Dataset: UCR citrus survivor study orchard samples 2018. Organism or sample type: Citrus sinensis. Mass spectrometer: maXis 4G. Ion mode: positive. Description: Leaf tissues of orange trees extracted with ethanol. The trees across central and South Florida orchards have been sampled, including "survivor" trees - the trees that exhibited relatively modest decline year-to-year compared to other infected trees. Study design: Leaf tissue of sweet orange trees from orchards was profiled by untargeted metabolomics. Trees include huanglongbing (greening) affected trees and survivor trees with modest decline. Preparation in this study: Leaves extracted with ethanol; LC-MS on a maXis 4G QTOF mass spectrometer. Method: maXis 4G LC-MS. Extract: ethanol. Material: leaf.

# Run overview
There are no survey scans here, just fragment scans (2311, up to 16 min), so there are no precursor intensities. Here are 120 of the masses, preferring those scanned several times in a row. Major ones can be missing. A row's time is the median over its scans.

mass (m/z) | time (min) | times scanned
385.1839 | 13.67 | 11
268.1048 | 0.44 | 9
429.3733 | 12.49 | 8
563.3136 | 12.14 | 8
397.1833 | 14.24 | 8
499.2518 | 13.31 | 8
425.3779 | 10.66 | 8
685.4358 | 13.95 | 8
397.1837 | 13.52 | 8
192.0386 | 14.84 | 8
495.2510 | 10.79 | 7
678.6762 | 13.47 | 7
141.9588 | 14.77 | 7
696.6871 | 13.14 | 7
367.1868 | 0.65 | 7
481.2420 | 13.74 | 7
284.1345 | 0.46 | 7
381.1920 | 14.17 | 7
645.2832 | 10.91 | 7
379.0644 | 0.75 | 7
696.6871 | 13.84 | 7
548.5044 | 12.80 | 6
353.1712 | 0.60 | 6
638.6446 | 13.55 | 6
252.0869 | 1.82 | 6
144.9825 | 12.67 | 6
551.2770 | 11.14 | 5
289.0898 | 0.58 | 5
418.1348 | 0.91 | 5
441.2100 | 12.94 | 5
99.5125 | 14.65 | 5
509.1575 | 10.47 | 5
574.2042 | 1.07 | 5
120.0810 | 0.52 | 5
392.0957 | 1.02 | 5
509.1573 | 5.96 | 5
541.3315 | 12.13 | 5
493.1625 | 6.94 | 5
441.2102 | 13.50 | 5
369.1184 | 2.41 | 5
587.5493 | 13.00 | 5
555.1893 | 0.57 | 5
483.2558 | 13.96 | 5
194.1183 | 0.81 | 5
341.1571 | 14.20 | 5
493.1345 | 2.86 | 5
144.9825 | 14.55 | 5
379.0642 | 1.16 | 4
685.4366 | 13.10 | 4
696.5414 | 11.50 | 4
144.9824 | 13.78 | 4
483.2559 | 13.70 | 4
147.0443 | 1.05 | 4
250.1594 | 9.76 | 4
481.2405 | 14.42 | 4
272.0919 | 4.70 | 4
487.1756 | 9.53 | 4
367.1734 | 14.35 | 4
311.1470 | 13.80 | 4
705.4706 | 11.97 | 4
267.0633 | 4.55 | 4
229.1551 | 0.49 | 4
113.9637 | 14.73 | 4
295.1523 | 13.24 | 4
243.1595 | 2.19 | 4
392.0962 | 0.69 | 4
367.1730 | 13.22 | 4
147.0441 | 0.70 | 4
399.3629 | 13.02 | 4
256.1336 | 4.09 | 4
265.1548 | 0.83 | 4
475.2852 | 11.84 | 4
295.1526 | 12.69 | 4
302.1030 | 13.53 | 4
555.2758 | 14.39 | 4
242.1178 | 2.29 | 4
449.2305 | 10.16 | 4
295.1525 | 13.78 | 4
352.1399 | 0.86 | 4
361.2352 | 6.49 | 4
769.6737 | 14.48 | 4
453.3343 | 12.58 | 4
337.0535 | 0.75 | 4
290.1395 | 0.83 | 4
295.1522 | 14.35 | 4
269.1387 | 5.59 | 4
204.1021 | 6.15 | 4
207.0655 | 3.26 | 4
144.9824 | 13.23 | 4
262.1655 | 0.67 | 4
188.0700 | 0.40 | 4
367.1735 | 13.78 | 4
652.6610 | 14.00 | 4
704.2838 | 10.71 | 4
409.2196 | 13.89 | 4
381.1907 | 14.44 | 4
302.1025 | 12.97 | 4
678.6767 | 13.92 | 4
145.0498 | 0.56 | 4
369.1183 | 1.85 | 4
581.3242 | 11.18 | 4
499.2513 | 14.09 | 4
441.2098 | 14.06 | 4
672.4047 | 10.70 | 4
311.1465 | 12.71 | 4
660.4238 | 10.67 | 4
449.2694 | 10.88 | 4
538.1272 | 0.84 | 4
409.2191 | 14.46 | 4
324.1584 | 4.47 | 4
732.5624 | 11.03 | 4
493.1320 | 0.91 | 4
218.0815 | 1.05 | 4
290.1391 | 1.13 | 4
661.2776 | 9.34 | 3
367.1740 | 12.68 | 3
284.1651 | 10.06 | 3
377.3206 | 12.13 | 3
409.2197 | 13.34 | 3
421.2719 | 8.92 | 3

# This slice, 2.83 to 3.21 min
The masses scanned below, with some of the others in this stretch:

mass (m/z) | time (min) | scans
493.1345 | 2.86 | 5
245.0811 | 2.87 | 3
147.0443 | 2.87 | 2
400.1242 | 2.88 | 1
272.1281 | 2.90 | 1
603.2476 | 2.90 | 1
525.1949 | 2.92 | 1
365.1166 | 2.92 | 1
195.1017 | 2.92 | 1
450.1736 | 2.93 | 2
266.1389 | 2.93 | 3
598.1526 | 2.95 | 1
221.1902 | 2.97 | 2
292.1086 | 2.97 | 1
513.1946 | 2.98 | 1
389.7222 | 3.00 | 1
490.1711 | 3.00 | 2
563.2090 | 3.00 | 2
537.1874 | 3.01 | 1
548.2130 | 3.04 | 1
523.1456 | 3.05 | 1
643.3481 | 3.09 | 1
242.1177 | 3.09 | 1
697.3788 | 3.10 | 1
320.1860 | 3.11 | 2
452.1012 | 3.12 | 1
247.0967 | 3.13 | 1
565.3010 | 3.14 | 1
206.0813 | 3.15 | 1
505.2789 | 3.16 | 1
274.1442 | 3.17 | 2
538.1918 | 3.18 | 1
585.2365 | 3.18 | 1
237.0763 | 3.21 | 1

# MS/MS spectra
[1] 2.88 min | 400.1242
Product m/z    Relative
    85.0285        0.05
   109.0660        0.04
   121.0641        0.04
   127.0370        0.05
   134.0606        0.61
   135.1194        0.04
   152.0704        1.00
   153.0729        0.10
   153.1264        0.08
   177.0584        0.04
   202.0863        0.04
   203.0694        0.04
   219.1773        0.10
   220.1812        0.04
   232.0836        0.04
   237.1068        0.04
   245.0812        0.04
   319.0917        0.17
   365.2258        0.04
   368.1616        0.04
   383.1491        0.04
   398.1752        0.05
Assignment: Ion C17H22NO10+, likely [M+H]+ of C17H21NO10; structure open.
Peaks:
202.0863: C12H12NO2+
152.0704: C8H10NO2+
134.0606: C8H8NO+
121.0641: C8H9O+
85.0285: C4H5O2+

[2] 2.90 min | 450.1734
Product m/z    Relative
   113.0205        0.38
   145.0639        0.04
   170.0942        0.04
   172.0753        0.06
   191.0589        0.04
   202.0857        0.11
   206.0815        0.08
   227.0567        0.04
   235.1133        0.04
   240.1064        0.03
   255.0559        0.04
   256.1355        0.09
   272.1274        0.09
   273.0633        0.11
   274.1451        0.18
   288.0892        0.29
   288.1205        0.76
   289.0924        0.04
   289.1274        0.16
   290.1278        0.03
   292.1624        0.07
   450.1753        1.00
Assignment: Ion C20H29NNaO9+, likely [M+Na]+ of C20H29NO9; structure open. A better scan would help confirm this.
Peaks:
450.1753: C20H29NNaO9+ (precursor)
288.1205: C14H19NNaO4+
272.1274: C16H18NO3+
206.0815: C11H12NO3+
202.0857: C12H12NO2+
172.0753: C11H10NO+
170.0942: C10H13NNa+
145.0639: C10H9O+
113.0205: C3H6NaO3+

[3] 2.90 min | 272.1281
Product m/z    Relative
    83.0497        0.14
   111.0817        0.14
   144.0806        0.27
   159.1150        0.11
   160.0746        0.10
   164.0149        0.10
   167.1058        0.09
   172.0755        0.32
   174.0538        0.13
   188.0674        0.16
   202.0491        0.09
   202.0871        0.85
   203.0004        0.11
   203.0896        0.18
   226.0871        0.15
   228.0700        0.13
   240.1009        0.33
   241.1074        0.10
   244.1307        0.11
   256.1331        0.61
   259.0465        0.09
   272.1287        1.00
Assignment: Ion formula C16H18NO3+; adduct and structure open.

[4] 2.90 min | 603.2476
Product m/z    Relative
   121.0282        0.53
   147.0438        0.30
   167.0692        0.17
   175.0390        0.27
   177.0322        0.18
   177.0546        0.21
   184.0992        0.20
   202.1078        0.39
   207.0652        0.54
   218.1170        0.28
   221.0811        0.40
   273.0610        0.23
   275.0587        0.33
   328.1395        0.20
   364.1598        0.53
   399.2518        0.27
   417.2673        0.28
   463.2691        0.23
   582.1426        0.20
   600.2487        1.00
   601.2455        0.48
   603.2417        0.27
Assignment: Unassigned.

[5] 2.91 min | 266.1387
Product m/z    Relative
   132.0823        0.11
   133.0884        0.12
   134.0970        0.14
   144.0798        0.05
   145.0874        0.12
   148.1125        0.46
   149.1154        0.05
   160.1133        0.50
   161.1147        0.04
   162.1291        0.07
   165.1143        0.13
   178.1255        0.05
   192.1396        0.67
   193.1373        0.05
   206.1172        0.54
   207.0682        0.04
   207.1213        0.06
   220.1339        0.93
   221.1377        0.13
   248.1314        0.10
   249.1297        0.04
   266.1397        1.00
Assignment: Ion formula C14H20NO4+; adduct and structure open. A better scan would help confirm this.
Peaks:
266.1397: C14H20NO4+ (precursor)
220.1339: C13H18NO2+
206.1172: C12H16NO2+
165.1143: C10H15NO+•
148.1125: C10H14N+
134.0970: C9H12N+

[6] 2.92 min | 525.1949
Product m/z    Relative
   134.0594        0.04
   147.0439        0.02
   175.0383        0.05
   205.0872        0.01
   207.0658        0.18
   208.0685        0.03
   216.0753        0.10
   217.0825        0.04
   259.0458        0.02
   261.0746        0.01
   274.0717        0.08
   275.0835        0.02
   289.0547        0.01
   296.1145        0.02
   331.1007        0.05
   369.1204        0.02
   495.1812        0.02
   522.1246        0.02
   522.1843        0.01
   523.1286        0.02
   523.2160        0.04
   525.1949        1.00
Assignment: Ion formula probably C23H34NaO12+. A better scan would help confirm this.
Peaks:
525.1949: C23H34NaO12+ (precursor)
331.1007: C12H20NaO9+
289.0547: C11H13O9+
261.0746: C12H14NaO5+
259.0458: C10H11O8+
216.0753: C11H13NaO3+•
207.0658: C11H11O4+
175.0383: C10H7O3+
147.0439: C9H7O2+
Candidates for C23H34O12 [M+Na]+, with the chance of each:
C=CCc1cc(OC)c(OC2OC(COC3OC(C)C(O)C(O)C3O)C(O)C(O)C2O)c(OC)c1 0.14
C=CCc1cc(OC)c(OC2OC(CO)C(O)C(O)C2OC2OC(C)C(O)C(O)C2O)c(OC)c1 0.03
not listed 0.83

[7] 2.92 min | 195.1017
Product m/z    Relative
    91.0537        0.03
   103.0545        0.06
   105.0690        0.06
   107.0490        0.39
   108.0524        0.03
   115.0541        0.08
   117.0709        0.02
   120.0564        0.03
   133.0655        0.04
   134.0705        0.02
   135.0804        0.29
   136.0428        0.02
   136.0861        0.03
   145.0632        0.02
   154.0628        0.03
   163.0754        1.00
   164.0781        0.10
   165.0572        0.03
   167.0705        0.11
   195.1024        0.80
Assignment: Likely 2,6-Dimethoxy-4-(1-propenyl)phenol, CC=Cc1cc(OC)c(O)c(OC)c1 (C11H14O3, [M+H]+).
Peaks:
195.1024: C11H15O3+ (precursor)
167.0705: C9H11O3+
163.0754: C10H11O2+
135.0804: C9H11O+
133.0655: C9H9O+
115.0541: C9H7+
107.0490: C7H7O+
105.0690: C8H9+
103.0545: C8H7+
Candidates for C11H14O3 [M+H]+, with the chance of each:
2,6-Dimethoxy-4-(1-propenyl)phenol, CC=Cc1cc(OC)c(O)c(OC)c1 0.70
COc1cc2c(c(OC)c1O)CCC2 0.04
not listed 0.26

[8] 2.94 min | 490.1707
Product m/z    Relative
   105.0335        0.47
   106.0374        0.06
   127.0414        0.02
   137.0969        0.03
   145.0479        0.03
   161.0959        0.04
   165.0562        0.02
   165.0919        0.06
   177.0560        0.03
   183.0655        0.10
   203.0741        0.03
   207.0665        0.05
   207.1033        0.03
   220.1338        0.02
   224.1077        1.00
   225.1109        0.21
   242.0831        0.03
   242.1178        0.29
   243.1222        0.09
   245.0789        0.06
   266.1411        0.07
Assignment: Ion formula probably C24H28NO10+.
Peaks:
242.1178: C15H16NO2+
224.1077: C15H14NO+
183.0655: C9H11O4+
165.0919: C10H13O2+
161.0959: C11H13O+
105.0335: C7H5O+

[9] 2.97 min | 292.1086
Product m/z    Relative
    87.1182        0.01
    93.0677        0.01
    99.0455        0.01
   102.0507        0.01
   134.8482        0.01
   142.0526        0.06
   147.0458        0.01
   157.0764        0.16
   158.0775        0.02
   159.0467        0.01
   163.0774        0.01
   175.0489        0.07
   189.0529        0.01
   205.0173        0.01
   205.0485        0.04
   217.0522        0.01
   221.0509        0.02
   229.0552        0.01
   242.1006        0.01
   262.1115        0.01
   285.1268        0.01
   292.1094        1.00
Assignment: Ion formula probably C17H14N3O2+. A better scan would help confirm this.
Peaks:
292.1094: C17H14N3O2+ (precursor)
157.0764: C10H9N2+
142.0526: C9H6N2+•

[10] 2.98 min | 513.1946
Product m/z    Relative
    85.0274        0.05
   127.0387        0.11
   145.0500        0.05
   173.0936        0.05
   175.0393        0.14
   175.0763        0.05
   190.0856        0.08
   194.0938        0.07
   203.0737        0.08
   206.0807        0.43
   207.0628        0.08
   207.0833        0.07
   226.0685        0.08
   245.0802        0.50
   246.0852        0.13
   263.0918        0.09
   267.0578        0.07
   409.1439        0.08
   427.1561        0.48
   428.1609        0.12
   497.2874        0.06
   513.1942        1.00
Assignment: Fragments with one fitting formula: 145.0500 C6H9O4+, 127.0387 C6H7O3+.

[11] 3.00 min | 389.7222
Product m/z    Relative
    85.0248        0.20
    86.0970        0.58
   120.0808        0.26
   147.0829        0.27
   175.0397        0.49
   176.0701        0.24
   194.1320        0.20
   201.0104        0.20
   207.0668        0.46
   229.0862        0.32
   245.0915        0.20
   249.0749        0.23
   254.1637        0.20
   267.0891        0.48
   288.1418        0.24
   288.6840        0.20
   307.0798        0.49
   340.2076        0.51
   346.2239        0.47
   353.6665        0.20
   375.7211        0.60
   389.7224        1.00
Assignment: Fragments with one fitting formula: 120.0808 C8H10N+, 86.0970 C5H12N+. Often a marker: 120.0808 (phenylalanine immonium), 86.0970 (leucine or isoleucine immonium); isomers are possible.

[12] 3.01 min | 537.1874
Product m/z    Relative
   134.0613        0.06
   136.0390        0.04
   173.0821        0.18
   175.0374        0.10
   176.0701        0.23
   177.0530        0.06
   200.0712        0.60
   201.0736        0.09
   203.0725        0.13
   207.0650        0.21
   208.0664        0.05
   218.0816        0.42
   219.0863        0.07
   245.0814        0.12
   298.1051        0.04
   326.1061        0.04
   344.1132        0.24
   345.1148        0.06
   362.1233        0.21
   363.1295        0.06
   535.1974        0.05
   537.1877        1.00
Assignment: Fragments with one fitting formula: 173.0821 C9H9N4+, 136.0390 C7H6NO2+.

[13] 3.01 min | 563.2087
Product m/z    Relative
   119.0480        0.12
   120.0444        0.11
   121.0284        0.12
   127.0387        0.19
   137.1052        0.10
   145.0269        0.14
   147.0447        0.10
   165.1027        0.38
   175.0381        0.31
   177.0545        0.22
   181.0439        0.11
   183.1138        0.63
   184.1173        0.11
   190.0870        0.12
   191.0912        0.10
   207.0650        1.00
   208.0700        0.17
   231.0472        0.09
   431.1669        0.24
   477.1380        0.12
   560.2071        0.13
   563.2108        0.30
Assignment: Precursor loses C5H8O4 to 431.1669. Fragments with one fitting formula: 165.1027 C9H13N2O+, 127.0387 C6H7O3+.

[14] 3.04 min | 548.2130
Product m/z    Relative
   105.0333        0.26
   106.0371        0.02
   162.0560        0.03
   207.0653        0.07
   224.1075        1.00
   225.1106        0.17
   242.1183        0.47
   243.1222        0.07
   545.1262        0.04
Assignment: Ion C27H34NO11+, likely [M+H]+ of C27H33NO11; structure open. This ion alone may not settle the call.
Peaks:
242.1183: C15H16NO2+
224.1075: C15H14NO+
207.0653: C11H11O4+
105.0333: C7H5O+

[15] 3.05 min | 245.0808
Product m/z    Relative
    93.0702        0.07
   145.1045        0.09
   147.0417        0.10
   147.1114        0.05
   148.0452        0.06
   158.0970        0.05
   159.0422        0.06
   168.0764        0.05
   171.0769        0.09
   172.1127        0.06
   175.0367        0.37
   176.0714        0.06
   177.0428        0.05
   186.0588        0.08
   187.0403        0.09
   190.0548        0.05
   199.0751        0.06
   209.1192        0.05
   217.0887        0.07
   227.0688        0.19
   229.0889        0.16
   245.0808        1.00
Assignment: Ion formula C14H13O4+; adduct and structure open. Possibly formed in the source.

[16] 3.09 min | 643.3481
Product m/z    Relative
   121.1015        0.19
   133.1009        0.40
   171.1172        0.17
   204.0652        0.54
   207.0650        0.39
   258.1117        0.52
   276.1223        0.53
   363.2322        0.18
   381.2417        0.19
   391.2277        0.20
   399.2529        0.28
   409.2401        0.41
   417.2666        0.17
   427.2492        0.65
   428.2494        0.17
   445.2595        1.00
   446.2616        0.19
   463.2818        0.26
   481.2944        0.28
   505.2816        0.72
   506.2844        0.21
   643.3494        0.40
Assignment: Ion formula probably C36H51O10+.
Peaks:
643.3494: C36H51O10+ (precursor)
505.2816: C28H41O8+
481.2944: C30H41O5+
445.2595: C26H37O6+
427.2492: C26H35O5+
399.2529: C25H35O4+
391.2277: C26H31O3+
381.2417: C25H33O3+
363.2322: C25H31O2+
207.0650: C11H11O4+
171.1172: C13H15+
133.1009: C10H13+
121.1015: C9H13+

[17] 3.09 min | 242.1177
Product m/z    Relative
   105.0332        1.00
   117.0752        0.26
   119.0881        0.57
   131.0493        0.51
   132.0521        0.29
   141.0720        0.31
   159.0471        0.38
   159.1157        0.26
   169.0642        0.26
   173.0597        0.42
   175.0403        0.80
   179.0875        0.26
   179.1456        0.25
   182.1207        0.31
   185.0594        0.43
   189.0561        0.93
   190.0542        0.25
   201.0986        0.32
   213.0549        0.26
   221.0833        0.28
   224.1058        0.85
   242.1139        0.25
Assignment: Ion formula C15H16NO2+; adduct and structure open. Possibly formed in the source.

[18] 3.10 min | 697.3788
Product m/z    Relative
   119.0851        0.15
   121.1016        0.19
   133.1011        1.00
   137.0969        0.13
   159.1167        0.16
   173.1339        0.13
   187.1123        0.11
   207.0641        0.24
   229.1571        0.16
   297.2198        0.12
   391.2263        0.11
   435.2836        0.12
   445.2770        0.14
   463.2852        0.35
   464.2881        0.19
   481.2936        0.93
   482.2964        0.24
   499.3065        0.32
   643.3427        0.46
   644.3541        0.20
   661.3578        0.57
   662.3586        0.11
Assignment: Ion formula probably C36H57O13+. A better scan would help confirm this.

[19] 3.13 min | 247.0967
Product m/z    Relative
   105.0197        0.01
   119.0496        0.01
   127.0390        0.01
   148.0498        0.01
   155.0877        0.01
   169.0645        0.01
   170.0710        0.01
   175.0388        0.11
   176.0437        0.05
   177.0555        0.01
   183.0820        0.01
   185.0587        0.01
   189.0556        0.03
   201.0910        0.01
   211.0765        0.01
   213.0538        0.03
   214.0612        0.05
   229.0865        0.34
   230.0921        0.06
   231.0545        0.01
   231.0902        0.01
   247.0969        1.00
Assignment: Tentatively Marmesin, CC(C)(O)C1Cc2cc3ccc(=O)oc3cc2O1 (C14H14O4, [M+H]+). Class: Coumarins and derivatives.
Peaks:
247.0969: C14H15O4+ (precursor)
229.0865: C14H13O3+
211.0765: C14H11O2+
189.0556: C11H9O3+
175.0388: C10H7O3+
Candidates for C14H14O4 [M+H]+, with the chance of each:
Marmesin, CC(C)(O)C1Cc2cc3ccc(=O)oc3cc2O1 0.65
Aegelinol, CC1(C)Oc2cc3oc(=O)ccc3cc2CC1O 0.09
CC(C)(O)C1COc2cc3oc(=O)ccc3cc21 0.03
not listed 0.23

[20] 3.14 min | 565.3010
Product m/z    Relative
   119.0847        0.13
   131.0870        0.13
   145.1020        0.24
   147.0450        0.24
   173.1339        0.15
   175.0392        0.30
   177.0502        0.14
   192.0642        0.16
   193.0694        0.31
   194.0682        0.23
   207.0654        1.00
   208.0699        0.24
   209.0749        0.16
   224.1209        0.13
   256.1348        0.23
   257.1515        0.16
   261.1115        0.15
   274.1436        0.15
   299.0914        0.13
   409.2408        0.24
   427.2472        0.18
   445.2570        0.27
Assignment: Not annotated.

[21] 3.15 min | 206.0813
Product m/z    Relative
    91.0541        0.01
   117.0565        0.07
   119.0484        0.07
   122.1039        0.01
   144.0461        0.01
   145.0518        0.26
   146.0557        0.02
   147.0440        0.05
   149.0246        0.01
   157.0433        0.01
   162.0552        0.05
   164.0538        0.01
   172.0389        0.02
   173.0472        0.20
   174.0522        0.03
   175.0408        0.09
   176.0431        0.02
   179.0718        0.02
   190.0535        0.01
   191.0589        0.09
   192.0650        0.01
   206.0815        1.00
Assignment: Ion C11H12NO3+, likely [M+H]+ of C11H11NO3; structure open. A better scan would help confirm this.
Peaks:
206.0815: C11H12NO3+ (precursor)
173.0472: C10H7NO2+•
172.0389: C10H6NO2+
162.0552: C9H8NO2+
147.0440: C9H7O2+
145.0518: C9H7NO+•
119.0484: C8H7O+
117.0565: C8H7N+•
91.0541: C7H7+

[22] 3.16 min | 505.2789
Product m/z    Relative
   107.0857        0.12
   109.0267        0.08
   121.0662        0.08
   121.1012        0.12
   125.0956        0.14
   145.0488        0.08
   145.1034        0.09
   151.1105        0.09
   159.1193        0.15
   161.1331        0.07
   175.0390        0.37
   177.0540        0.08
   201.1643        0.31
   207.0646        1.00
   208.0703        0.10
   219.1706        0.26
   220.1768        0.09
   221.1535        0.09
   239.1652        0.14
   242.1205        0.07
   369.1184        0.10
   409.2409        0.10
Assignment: Ion formula probably C28H41O8+. A better scan would help confirm this.
Peaks:
239.1652: C14H23O3+
221.1535: C14H21O2+
207.0646: C11H11O4+
201.1643: C15H21+
177.0540: C10H9O3+
175.0390: C10H7O3+
161.1331: C12H17+
145.0488: C6H9O4+
125.0956: C8H13O+
121.1012: C9H13+
107.0857: C8H11+

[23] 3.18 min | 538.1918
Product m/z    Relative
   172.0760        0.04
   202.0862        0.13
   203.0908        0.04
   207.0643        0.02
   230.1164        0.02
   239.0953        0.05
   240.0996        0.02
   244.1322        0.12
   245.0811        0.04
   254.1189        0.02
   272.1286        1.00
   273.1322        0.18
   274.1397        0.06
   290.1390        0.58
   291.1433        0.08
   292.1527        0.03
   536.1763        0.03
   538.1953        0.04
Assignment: Ion formula probably C25H32NO12+. Class: Quinolines and derivatives.
Peaks:
538.1953: C25H32NO12+ (precursor)
290.1390: C16H20NO4+
272.1286: C16H18NO3+
202.0862: C12H12NO2+

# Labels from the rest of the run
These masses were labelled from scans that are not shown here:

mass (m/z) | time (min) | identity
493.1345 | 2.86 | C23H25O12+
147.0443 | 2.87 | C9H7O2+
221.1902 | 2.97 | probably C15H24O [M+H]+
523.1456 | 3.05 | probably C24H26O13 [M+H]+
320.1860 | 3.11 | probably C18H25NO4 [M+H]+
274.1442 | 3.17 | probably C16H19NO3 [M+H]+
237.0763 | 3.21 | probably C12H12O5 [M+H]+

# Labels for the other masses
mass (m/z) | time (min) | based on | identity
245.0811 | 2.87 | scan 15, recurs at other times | probably C14H13O4+ (perhaps background, or a peak's tail)
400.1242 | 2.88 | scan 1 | probably C17H21NO10 [M+H]+
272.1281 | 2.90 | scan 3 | probably C16H18NO3+
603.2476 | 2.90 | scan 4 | not assigned
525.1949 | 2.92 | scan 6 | tentatively C23H34NaO12+
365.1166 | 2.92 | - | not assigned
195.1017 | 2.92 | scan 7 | likely 2,6-Dimethoxy-4-(1-propenyl)phenol, C11H14O3 [M+H]+
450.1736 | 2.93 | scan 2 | probably C20H29NO9 [M+Na]+
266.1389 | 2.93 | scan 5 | probably C14H20NO4+
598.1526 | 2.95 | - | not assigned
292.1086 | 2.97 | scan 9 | tentatively C17H14N3O2+
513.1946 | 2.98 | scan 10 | not assigned
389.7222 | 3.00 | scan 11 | not assigned
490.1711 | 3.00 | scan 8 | tentatively C24H28NO10+
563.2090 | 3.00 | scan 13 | not assigned
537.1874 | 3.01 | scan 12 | not assigned
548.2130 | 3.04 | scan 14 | probably C27H33NO11 [M+H]+
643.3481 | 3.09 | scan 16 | tentatively C36H51O10+
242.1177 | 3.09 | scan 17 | probably C15H16NO2+
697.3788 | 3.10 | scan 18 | tentatively C36H57O13+
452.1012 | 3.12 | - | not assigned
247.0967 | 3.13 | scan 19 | tentatively Marmesin, C14H14O4 [M+H]+
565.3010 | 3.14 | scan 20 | not assigned
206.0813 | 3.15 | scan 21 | probably C11H11NO3 [M+H]+
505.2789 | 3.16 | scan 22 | tentatively C28H41O8+
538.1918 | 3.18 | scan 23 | tentatively C25H32NO12+
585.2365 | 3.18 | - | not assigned